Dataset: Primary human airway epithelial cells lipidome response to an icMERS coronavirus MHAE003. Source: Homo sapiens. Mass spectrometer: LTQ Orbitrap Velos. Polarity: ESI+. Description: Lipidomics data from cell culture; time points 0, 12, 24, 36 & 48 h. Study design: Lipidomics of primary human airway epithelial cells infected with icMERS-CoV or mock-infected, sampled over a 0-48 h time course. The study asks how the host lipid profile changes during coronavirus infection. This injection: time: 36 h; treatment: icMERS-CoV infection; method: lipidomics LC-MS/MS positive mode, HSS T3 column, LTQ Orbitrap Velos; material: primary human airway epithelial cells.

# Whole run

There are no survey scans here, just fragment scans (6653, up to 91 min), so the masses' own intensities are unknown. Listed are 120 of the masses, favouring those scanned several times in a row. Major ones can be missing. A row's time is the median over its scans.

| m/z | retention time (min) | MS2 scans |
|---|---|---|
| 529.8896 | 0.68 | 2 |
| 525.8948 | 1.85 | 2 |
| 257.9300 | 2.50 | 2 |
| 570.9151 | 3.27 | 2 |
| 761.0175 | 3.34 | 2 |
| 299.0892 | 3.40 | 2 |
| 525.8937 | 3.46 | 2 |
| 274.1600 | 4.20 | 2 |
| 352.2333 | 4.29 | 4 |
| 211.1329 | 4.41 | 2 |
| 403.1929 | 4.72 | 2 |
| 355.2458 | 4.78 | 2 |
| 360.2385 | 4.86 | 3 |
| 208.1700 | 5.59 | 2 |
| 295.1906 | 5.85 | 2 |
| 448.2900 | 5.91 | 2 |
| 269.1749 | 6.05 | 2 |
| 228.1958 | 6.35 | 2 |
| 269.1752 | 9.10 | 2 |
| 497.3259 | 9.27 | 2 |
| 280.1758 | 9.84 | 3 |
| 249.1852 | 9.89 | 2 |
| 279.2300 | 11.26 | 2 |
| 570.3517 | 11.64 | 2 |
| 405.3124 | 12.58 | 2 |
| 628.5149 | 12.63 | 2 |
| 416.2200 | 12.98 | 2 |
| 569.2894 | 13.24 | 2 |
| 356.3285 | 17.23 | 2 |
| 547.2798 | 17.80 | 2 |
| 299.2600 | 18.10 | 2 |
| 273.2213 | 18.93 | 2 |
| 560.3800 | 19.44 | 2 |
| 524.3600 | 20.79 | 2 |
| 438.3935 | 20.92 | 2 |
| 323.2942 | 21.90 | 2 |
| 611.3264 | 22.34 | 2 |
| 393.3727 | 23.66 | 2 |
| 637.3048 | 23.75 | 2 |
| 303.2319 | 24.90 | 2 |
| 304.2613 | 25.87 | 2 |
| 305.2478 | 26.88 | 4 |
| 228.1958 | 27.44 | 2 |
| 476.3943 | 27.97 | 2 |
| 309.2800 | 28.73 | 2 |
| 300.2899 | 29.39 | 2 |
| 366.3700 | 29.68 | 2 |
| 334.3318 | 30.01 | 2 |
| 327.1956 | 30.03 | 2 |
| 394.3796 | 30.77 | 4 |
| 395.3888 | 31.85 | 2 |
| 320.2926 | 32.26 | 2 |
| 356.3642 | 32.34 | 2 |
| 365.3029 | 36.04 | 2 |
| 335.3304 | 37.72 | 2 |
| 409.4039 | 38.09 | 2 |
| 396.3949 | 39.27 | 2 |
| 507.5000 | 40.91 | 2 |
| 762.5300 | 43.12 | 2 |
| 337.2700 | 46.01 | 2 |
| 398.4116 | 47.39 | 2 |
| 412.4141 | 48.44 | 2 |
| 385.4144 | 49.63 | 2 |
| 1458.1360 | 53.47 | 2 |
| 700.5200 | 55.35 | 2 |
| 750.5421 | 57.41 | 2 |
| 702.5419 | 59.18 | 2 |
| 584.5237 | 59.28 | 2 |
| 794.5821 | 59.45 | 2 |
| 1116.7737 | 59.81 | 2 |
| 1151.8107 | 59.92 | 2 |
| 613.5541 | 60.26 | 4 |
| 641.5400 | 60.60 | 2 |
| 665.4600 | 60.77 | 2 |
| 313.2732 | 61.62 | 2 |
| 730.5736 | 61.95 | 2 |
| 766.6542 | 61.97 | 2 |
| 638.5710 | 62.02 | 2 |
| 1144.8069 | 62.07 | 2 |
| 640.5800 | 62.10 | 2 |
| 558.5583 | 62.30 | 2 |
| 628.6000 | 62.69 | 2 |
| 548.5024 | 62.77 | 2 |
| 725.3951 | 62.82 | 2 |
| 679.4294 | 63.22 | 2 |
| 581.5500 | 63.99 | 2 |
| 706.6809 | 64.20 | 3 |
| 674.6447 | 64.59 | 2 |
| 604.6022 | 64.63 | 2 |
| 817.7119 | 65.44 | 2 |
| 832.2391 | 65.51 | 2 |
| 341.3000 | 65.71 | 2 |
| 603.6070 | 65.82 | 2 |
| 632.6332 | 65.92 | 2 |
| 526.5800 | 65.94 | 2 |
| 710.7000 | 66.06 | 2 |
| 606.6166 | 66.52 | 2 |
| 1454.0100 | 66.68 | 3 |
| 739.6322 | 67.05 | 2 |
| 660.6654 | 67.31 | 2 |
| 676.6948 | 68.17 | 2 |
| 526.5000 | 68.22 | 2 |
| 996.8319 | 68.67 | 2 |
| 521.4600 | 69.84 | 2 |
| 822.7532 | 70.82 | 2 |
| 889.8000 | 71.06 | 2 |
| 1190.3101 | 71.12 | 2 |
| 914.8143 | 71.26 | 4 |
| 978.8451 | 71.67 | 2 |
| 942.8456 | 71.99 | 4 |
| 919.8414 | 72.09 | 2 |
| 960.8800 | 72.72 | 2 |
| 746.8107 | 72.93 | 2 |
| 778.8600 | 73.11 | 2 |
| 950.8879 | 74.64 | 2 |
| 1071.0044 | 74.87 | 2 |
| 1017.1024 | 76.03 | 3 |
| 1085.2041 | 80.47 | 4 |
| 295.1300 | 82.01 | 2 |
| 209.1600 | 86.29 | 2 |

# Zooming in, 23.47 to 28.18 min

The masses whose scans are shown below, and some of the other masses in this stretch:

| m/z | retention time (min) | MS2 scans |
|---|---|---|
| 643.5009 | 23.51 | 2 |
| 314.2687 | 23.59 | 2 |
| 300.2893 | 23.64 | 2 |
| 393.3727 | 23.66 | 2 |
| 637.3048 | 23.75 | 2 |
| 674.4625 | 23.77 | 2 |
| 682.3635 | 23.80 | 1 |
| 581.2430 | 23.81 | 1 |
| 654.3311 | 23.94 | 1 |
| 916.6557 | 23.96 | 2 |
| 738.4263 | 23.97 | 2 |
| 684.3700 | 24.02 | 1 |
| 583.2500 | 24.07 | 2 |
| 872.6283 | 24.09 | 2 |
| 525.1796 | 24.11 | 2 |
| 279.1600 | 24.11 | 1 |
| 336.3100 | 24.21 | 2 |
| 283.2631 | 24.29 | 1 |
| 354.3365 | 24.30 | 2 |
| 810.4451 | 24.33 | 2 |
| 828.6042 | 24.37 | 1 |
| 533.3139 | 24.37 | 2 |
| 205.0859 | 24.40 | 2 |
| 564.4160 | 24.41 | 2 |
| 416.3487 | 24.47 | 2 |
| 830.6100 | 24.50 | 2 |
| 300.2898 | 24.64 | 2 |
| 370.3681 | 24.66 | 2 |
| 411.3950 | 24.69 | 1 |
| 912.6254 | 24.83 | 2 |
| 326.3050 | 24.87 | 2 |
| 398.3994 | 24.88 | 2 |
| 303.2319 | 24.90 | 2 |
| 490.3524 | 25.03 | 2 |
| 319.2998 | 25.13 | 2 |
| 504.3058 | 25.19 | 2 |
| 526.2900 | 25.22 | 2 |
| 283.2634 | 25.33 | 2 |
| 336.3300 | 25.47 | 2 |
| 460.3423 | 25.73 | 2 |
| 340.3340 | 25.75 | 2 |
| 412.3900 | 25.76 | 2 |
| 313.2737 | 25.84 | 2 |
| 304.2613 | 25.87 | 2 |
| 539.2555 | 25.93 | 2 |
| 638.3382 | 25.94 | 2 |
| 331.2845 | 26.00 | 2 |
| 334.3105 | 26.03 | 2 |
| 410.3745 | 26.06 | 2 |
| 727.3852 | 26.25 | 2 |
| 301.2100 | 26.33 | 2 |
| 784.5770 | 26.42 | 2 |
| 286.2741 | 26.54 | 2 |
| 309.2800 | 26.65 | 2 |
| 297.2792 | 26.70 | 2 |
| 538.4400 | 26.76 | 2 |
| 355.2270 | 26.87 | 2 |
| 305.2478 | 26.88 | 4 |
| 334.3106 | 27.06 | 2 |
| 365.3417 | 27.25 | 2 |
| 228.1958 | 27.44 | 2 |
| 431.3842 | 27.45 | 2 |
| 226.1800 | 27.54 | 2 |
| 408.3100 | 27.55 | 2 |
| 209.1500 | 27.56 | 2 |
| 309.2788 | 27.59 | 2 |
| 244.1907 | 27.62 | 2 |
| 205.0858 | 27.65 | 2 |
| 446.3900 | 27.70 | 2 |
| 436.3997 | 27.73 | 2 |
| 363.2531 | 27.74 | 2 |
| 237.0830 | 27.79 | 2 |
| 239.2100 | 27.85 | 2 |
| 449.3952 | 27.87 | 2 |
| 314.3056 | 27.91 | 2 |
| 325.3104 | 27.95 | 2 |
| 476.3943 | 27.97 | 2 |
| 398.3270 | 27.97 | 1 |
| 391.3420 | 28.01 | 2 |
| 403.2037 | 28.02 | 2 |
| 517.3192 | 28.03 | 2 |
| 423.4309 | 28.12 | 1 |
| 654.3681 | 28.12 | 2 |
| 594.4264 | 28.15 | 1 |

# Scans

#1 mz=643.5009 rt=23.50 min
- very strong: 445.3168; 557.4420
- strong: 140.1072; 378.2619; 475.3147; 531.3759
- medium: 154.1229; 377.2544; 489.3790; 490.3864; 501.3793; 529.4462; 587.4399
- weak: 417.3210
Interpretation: Reads as inorganic or metal-containing ion. A better scan would help confirm this. Confidence 0.77.

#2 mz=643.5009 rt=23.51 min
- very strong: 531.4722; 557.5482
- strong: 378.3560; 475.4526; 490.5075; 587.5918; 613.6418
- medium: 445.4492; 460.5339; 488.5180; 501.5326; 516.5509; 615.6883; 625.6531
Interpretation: Reads as inorganic or metal-containing ion. A better scan would help confirm this. Confidence 0.78.

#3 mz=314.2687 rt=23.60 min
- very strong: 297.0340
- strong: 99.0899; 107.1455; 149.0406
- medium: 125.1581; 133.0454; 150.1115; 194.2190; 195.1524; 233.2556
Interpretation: Tentative composition C18H36NO3+. Much of the strong signal is not assigned to this ion.

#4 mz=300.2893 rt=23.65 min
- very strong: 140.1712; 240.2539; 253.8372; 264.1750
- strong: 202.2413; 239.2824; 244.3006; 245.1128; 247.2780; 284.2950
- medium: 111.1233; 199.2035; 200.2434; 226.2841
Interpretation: Ion formula C18H38NO2+; adduct and structure open. Much of the strong signal is not assigned to this ion.

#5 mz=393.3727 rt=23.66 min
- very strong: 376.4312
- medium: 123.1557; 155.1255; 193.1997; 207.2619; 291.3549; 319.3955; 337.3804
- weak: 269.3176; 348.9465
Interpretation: Tentative composition C26H49O2+. A better scan would help confirm this. Much of the strong signal is not assigned to this ion.

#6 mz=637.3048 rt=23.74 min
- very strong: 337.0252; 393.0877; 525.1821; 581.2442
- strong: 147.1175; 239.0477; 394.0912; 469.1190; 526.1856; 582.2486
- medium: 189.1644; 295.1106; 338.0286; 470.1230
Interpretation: Tentative composition C33H51O8P2+. Confidence 0.58.
Possible structures for C33H50O8P2 [M+H]+ (probability):
- CC(C)(C)c1ccc(OP2(=O)OCC3(CO2)COP(=O)(Oc2ccc(C(C)(C)C)cc2C(C)(C)C)OC3)c(C(C)(C)C)c1 (29%)
- not listed (71%)
Peak formulas, by exact mass:
- 147.1175 C11H15+
- 189.1644 C14H21+
- 393.0877 C15H23O8P2+
- 469.1190 C21H27O8P2+ (C12H24 lost)
- 525.1821 C25H35O8P2+ (C8H16 lost)
- 581.2442 C29H43O8P2+ (C4H8 lost)

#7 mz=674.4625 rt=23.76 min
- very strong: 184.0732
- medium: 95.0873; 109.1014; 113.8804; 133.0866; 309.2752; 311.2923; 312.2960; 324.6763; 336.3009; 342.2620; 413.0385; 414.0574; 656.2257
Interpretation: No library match. No formula scored well. Fragments with one fitting formula: 133.0866 C6H13O3+, 109.1014 C8H13+.

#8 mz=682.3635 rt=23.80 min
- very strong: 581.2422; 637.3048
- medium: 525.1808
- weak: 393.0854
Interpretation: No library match. Ranked ion formulas (unconfirmed): C31H56NO15+, score 0.36. Precursor loses C2H7N to 637.3048.

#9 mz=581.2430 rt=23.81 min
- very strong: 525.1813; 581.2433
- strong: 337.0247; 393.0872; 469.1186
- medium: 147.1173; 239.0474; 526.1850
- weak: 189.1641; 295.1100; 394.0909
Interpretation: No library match. No formula scored well. Precursor loses C4H8 to 525.1813. Fragments with one fitting formula: 147.1173 C11H15+.

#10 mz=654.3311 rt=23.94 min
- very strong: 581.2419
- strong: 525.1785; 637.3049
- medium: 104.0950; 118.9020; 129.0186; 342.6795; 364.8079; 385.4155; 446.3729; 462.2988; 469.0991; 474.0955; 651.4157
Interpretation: Tentative composition C33H54NO8P2+. Confidence 0.58.
Possible structures for C33H50O8P2 [M+NH4]+ (probability):
- CC(C)(C)c1ccc(OP2(=O)OCC3(CO2)COP(=O)(Oc2ccc(C(C)(C)C)cc2C(C)(C)C)OC3)c(C(C)(C)C)c1 (33%)
- not listed (67%)
Peak formulas, by exact mass:
- 129.0186 C5H5O4+
- 525.1785 C25H35O8P2+ (C8H19N lost)
- 581.2419 C29H43O8P2+ (C4H11N lost)
- 637.3049 C33H51O8P2+ (NH3 lost)

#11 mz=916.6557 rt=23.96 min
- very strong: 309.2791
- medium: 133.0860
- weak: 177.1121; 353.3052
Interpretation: [M+NH4]+ of C46H90O16; a weak lead is CCCCCCCCC=CCCCCCCCC(=O)OCCOCCOCCOCCOCCOCCOCCOCCOCCOCCOCCOCCOCCOCCO or something close to it. A better scan would help confirm this. Confidence 0.68.
Peak formulas, by exact mass:
- 133.0860 C6H13O3+
- 309.2791 C20H37O2+

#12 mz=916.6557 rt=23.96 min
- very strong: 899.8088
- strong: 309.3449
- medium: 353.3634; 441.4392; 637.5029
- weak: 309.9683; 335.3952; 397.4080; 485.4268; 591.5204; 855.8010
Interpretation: Tentative composition C46H94NO16+. A better scan would help confirm this. Much of the strong signal is not assigned to this ion.

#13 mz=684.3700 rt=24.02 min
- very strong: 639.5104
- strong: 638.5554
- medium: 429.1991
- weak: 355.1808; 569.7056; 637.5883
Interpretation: Reads as siloxane background ion. A better scan would help confirm this. Confidence 0.93.

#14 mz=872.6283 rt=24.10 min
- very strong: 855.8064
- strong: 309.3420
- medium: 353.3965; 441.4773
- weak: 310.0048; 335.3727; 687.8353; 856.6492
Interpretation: Ion formula C44H90NO15+; adduct and structure open. A better scan would help confirm this. Much of the strong signal is not assigned to this ion.

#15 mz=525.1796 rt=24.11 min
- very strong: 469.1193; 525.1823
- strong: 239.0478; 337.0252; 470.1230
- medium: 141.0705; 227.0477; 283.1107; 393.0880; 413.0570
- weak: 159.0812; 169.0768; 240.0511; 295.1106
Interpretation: Tentative composition C25H35O8P2+. A better scan would help confirm this. Confidence 0.73.
Possible structures for C25H34O8P2 [M+H]+ (probability):
- CC(C)(C)c1ccc(OP2(=O)OCC3(CO2)COP(=O)(Oc2ccc(C(C)(C)C)cc2)OC3)cc1 (in silico) (8%)
- CC(C)(C)c1ccccc1OP1(=O)OCC2(CO1)COP(=O)(Oc1ccccc1C(C)(C)C)OC2 (in silico) (3%)
- not listed (89%)
Peak formulas, by exact mass:
- 141.0705 C11H9+
- 159.0812 C11H11O+
- 337.0252 C11H15O8P2+ (C14H20 lost)
- 413.0570 C17H19O8P2+ (C8H16 lost)
- 469.1193 C21H27O8P2+ (C4H8 lost)
- 525.1823 precursor

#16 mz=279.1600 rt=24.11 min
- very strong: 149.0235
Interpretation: [M+H]+ of C16H22O4; a weak lead is Dibutyl phthalate, CCCCOC(=O)c1ccccc1C(=O)OCCCC or something close to it. Confidence 0.52.
Peak formulas, by exact mass:
- 149.0235 C8H5O3+ (C8H18O lost)

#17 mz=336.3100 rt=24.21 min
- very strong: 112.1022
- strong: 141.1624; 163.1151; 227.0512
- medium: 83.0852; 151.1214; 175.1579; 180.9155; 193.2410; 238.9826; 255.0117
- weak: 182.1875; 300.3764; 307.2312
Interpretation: Ion formula C19H38N5+; adduct and structure open. A better scan would help confirm this. Much of the strong signal is not assigned to this ion.

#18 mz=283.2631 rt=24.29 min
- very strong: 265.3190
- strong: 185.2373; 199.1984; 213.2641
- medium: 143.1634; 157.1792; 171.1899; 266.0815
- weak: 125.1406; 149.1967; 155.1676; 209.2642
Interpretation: Tentative composition C18H35O2+. Much of the strong signal is not assigned to this ion.

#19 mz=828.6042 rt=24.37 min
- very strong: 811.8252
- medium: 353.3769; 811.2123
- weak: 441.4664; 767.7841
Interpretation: Tentative composition C42H86NO14+. A better scan would help confirm this. Much of the strong signal is not assigned to this ion.

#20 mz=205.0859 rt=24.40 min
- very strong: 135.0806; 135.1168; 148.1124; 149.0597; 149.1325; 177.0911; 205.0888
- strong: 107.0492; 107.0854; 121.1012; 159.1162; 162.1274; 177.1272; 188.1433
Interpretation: Ion formula C12H13O3+; adduct and structure open. A better scan would help confirm this.

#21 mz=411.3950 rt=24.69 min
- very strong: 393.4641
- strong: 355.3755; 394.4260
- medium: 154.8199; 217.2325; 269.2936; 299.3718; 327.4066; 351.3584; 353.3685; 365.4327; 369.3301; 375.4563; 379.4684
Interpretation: Tentative composition C25H51N2O2+. Another ion of the same compound would help confirm this. Much of the strong signal is not assigned to this ion.

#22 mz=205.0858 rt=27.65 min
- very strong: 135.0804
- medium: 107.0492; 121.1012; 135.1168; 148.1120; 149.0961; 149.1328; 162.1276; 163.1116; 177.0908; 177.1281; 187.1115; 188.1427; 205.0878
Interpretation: Tentative composition C12H13O3+. Confidence 0.51.
Peak formulas, by exact mass:
- 107.0492 C7H7O+ (C5H6O2 lost)
- 121.1012 C9H13+ (C3O3 lost)
- 135.0804 C9H11O+ (C3H2O2 lost)
- 149.0961 C10H13O+ (C2O2 lost)
- 177.0908 C11H13O2+ (CO lost)
- 205.0878 precursor

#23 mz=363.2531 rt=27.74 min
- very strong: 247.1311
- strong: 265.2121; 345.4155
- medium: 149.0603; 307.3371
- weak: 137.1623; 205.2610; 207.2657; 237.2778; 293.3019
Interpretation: C22H35O4+; most likely C22H34O4 as [M+H]+. No structure assigned.

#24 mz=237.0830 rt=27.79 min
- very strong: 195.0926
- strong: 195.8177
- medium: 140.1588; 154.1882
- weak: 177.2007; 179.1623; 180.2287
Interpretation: Reads as inorganic or metal-containing ion. A better scan would help confirm this. Confidence 0.91.

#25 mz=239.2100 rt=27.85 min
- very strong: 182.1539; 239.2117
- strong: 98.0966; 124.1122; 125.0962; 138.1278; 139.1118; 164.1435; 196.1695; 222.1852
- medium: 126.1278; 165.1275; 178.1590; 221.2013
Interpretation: C14H27N2O+; most likely C14H26N2O as [M+H]+. No structure assigned. Confidence 0.71.
Peak formulas, by exact mass:
- 98.0966 C6H12N+ (C8H15NO lost)
- 124.1122 C8H14N+ (C6H13NO lost)
- 125.0962 C8H13O+ (C6H14N2 lost)
- 126.1278 C8H16N+ (C6H11NO lost)
- 138.1278 C9H16N+ (C5H11NO lost)
- 139.1118 C9H15O+ (C5H12N2 lost)
- 164.1435 C11H18N+ (C3H9NO lost)
- 165.1275 C11H17O+ (C3H10N2 lost)
- 178.1590 C12H20N+ (C2H7NO lost)
- 182.1539 C11H20NO+ (C3H7N lost)
- 196.1695 C12H22NO+ (C2H5N lost)
- 221.2013 C14H25N2+ (H2O lost)
- 222.1852 C14H24NO+ (NH3 lost)
- 239.2117 precursor

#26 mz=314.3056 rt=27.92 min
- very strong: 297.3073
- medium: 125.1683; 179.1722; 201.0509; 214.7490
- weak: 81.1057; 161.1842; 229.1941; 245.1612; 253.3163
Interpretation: Tentative composition C19H40NO2+. Much of the strong signal is not assigned to this ion.

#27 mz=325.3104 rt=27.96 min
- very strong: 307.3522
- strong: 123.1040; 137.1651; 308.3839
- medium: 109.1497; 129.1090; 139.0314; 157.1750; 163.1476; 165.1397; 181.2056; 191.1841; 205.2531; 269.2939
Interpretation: Tentative composition C21H41O2+. A better scan would help confirm this. Much of the strong signal is not assigned to this ion.

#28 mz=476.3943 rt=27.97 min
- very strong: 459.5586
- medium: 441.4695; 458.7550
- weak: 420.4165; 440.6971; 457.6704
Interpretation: Tentative composition C26H54NO6+. A better scan would help confirm this. Much of the strong signal is not assigned to this ion.

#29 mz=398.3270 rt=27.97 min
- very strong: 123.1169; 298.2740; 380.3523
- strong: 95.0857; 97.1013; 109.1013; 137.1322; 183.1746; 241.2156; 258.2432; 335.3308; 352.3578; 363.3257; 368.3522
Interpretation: Tentative composition C23H44NO4+. Confidence 0.63.
Peak formulas, by exact mass:
- 95.0857 C7H11+
- 97.1013 C7H13+
- 109.1013 C8H13+
- 123.1169 C9H15+
- 137.1322 C10H17+
- 183.1746 C12H23O+
- 241.2156 C15H29O2+ (C8H15NO2 lost)
- 258.2432 C15H32NO2+ (C8H12O2 lost)
- 298.2740 C18H36NO2+ (C5H8O2 lost)

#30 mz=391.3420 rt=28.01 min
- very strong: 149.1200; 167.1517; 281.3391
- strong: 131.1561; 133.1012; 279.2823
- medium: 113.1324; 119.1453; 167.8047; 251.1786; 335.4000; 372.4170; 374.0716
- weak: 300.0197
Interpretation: Ion formula C22H47O5+; adduct and structure open. A better scan would help confirm this. Much of the strong signal is not assigned to this ion.

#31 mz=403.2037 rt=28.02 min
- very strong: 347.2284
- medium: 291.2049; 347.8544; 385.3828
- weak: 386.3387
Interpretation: Tentative composition C23H32O4P+. A better scan would help confirm this. Much of the strong signal is not assigned to this ion.

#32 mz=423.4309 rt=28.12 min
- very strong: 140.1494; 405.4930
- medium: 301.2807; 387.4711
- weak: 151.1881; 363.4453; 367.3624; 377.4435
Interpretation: Tentative composition C27H55N2O+. A better scan would help confirm this. Much of the strong signal is not assigned to this ion.

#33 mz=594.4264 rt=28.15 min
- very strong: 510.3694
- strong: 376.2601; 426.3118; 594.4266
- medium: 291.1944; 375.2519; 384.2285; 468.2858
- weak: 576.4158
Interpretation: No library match. Ranked ion formulas (unconfirmed): C34H61NO5P+, score 0.44; C36H56N3O4+, score 0.09.

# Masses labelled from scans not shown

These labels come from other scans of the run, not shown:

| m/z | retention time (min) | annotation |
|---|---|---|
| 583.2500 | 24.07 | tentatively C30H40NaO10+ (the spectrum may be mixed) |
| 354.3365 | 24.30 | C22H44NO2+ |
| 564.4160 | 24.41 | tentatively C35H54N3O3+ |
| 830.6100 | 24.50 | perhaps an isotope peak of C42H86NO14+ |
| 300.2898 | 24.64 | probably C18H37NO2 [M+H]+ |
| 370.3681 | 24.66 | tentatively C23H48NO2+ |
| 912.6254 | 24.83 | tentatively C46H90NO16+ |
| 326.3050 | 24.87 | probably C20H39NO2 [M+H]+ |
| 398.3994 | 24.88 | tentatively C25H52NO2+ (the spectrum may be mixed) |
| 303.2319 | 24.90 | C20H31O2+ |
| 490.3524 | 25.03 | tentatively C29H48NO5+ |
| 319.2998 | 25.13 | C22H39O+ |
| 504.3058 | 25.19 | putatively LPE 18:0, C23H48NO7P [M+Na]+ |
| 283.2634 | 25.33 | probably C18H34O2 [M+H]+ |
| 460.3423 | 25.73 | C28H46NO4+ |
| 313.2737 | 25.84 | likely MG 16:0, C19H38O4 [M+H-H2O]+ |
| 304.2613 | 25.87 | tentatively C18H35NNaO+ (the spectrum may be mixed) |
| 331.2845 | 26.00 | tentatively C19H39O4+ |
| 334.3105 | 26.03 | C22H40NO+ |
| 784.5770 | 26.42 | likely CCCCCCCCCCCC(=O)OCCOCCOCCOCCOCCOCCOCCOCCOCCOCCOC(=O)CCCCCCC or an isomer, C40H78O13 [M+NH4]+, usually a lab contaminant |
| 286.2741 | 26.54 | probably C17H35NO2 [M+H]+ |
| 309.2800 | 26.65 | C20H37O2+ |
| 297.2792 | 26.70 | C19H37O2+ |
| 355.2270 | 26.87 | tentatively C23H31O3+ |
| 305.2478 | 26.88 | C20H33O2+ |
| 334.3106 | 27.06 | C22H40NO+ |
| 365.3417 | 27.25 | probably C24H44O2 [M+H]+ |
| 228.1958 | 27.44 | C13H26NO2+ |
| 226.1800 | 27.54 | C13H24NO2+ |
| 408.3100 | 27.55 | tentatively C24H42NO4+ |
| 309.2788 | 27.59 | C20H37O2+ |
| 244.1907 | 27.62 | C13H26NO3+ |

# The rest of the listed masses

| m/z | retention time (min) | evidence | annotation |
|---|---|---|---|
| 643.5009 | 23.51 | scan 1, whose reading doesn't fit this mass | unknown |
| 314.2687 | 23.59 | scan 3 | tentatively C18H36NO3+ (the spectrum may be mixed) |
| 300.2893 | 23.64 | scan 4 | probably C18H38NO2+ (the spectrum may be mixed) |
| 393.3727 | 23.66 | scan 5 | tentatively C26H49O2+ (the spectrum may be mixed) |
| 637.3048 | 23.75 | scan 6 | tentatively C33H51O8P2+ |
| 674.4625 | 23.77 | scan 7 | unknown |
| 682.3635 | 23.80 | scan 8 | unknown |
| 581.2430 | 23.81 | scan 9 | unknown |
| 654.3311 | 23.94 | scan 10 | tentatively C33H54NO8P2+ |
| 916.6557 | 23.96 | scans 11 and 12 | tentatively CCCCCCCCC=CCCCCCCCC(=O)OCCOCCOCCOCCOCCOCCOCCOCCOCCOCCOCCOCCOCCOCCO or an isomer, C46H90O16 [M+NH4]+, usually a lab contaminant |
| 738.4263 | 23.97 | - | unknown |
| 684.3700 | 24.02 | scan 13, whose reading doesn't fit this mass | unknown |
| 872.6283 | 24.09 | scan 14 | probably C44H90NO15+ (the spectrum may be mixed) |
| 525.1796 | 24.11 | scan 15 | tentatively C25H35O8P2+ |
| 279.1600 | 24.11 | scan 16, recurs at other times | tentatively Dibutyl phthalate or an isomer, C16H22O4 [M+H]+, usually a lab contaminant (perhaps background, or a peak's tail) |
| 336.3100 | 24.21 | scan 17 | probably C19H38N5+ (the spectrum may be mixed) |
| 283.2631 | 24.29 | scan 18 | tentatively C18H35O2+ (the spectrum may be mixed) |
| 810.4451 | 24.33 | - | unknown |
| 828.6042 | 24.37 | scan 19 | tentatively C42H86NO14+ (the spectrum may be mixed) |
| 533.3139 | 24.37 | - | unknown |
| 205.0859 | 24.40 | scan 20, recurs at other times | probably C12H13O3+ (perhaps background, or a peak's tail) |
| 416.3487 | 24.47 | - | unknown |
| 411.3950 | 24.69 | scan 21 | tentatively C25H51N2O2+ (the spectrum may be mixed) |
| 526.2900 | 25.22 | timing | probably [M+2Na-H]+ of the molecule that gives 504.3058 (putatively LPE 18:0) |
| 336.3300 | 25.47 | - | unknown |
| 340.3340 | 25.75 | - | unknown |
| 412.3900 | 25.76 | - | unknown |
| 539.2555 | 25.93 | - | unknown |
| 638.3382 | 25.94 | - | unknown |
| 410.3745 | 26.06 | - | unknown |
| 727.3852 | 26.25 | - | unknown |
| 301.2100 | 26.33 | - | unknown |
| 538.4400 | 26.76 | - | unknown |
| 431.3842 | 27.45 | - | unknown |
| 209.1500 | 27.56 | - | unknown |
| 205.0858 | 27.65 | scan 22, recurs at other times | tentatively C12H13O3+ (perhaps background, or a peak's tail) |
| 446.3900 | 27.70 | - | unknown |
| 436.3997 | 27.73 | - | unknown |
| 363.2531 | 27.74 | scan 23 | probably C22H34O4 [M+H]+ |
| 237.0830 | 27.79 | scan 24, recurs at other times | probably an inorganic or metal-containing ion (perhaps background, or a peak's tail) |
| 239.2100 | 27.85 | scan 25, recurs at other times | probably C14H26N2O [M+H]+ (perhaps background, or a peak's tail) |
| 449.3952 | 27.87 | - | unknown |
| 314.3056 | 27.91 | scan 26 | tentatively C19H40NO2+ (the spectrum may be mixed) |
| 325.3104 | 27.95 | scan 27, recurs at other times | tentatively C21H41O2+ (the spectrum may be mixed) (perhaps background, or a peak's tail) |
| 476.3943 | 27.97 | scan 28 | tentatively C26H54NO6+ (the spectrum may be mixed) |
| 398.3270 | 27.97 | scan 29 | tentatively C23H44NO4+ |
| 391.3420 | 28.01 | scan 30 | probably C22H47O5+ (the spectrum may be mixed) |
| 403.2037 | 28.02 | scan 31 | tentatively C23H32O4P+ (the spectrum may be mixed) |
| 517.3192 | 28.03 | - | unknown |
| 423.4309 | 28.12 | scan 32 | tentatively C27H55N2O+ (the spectrum may be mixed) |
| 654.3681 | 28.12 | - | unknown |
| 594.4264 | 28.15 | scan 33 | unknown |

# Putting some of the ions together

- At 25.19 min, 2 masses probably come from one molecule, putatively LPE 18:0 (C23H48NO7P): 504.3058 [M+Na]+ and 526.2900 [M+2Na-H]+.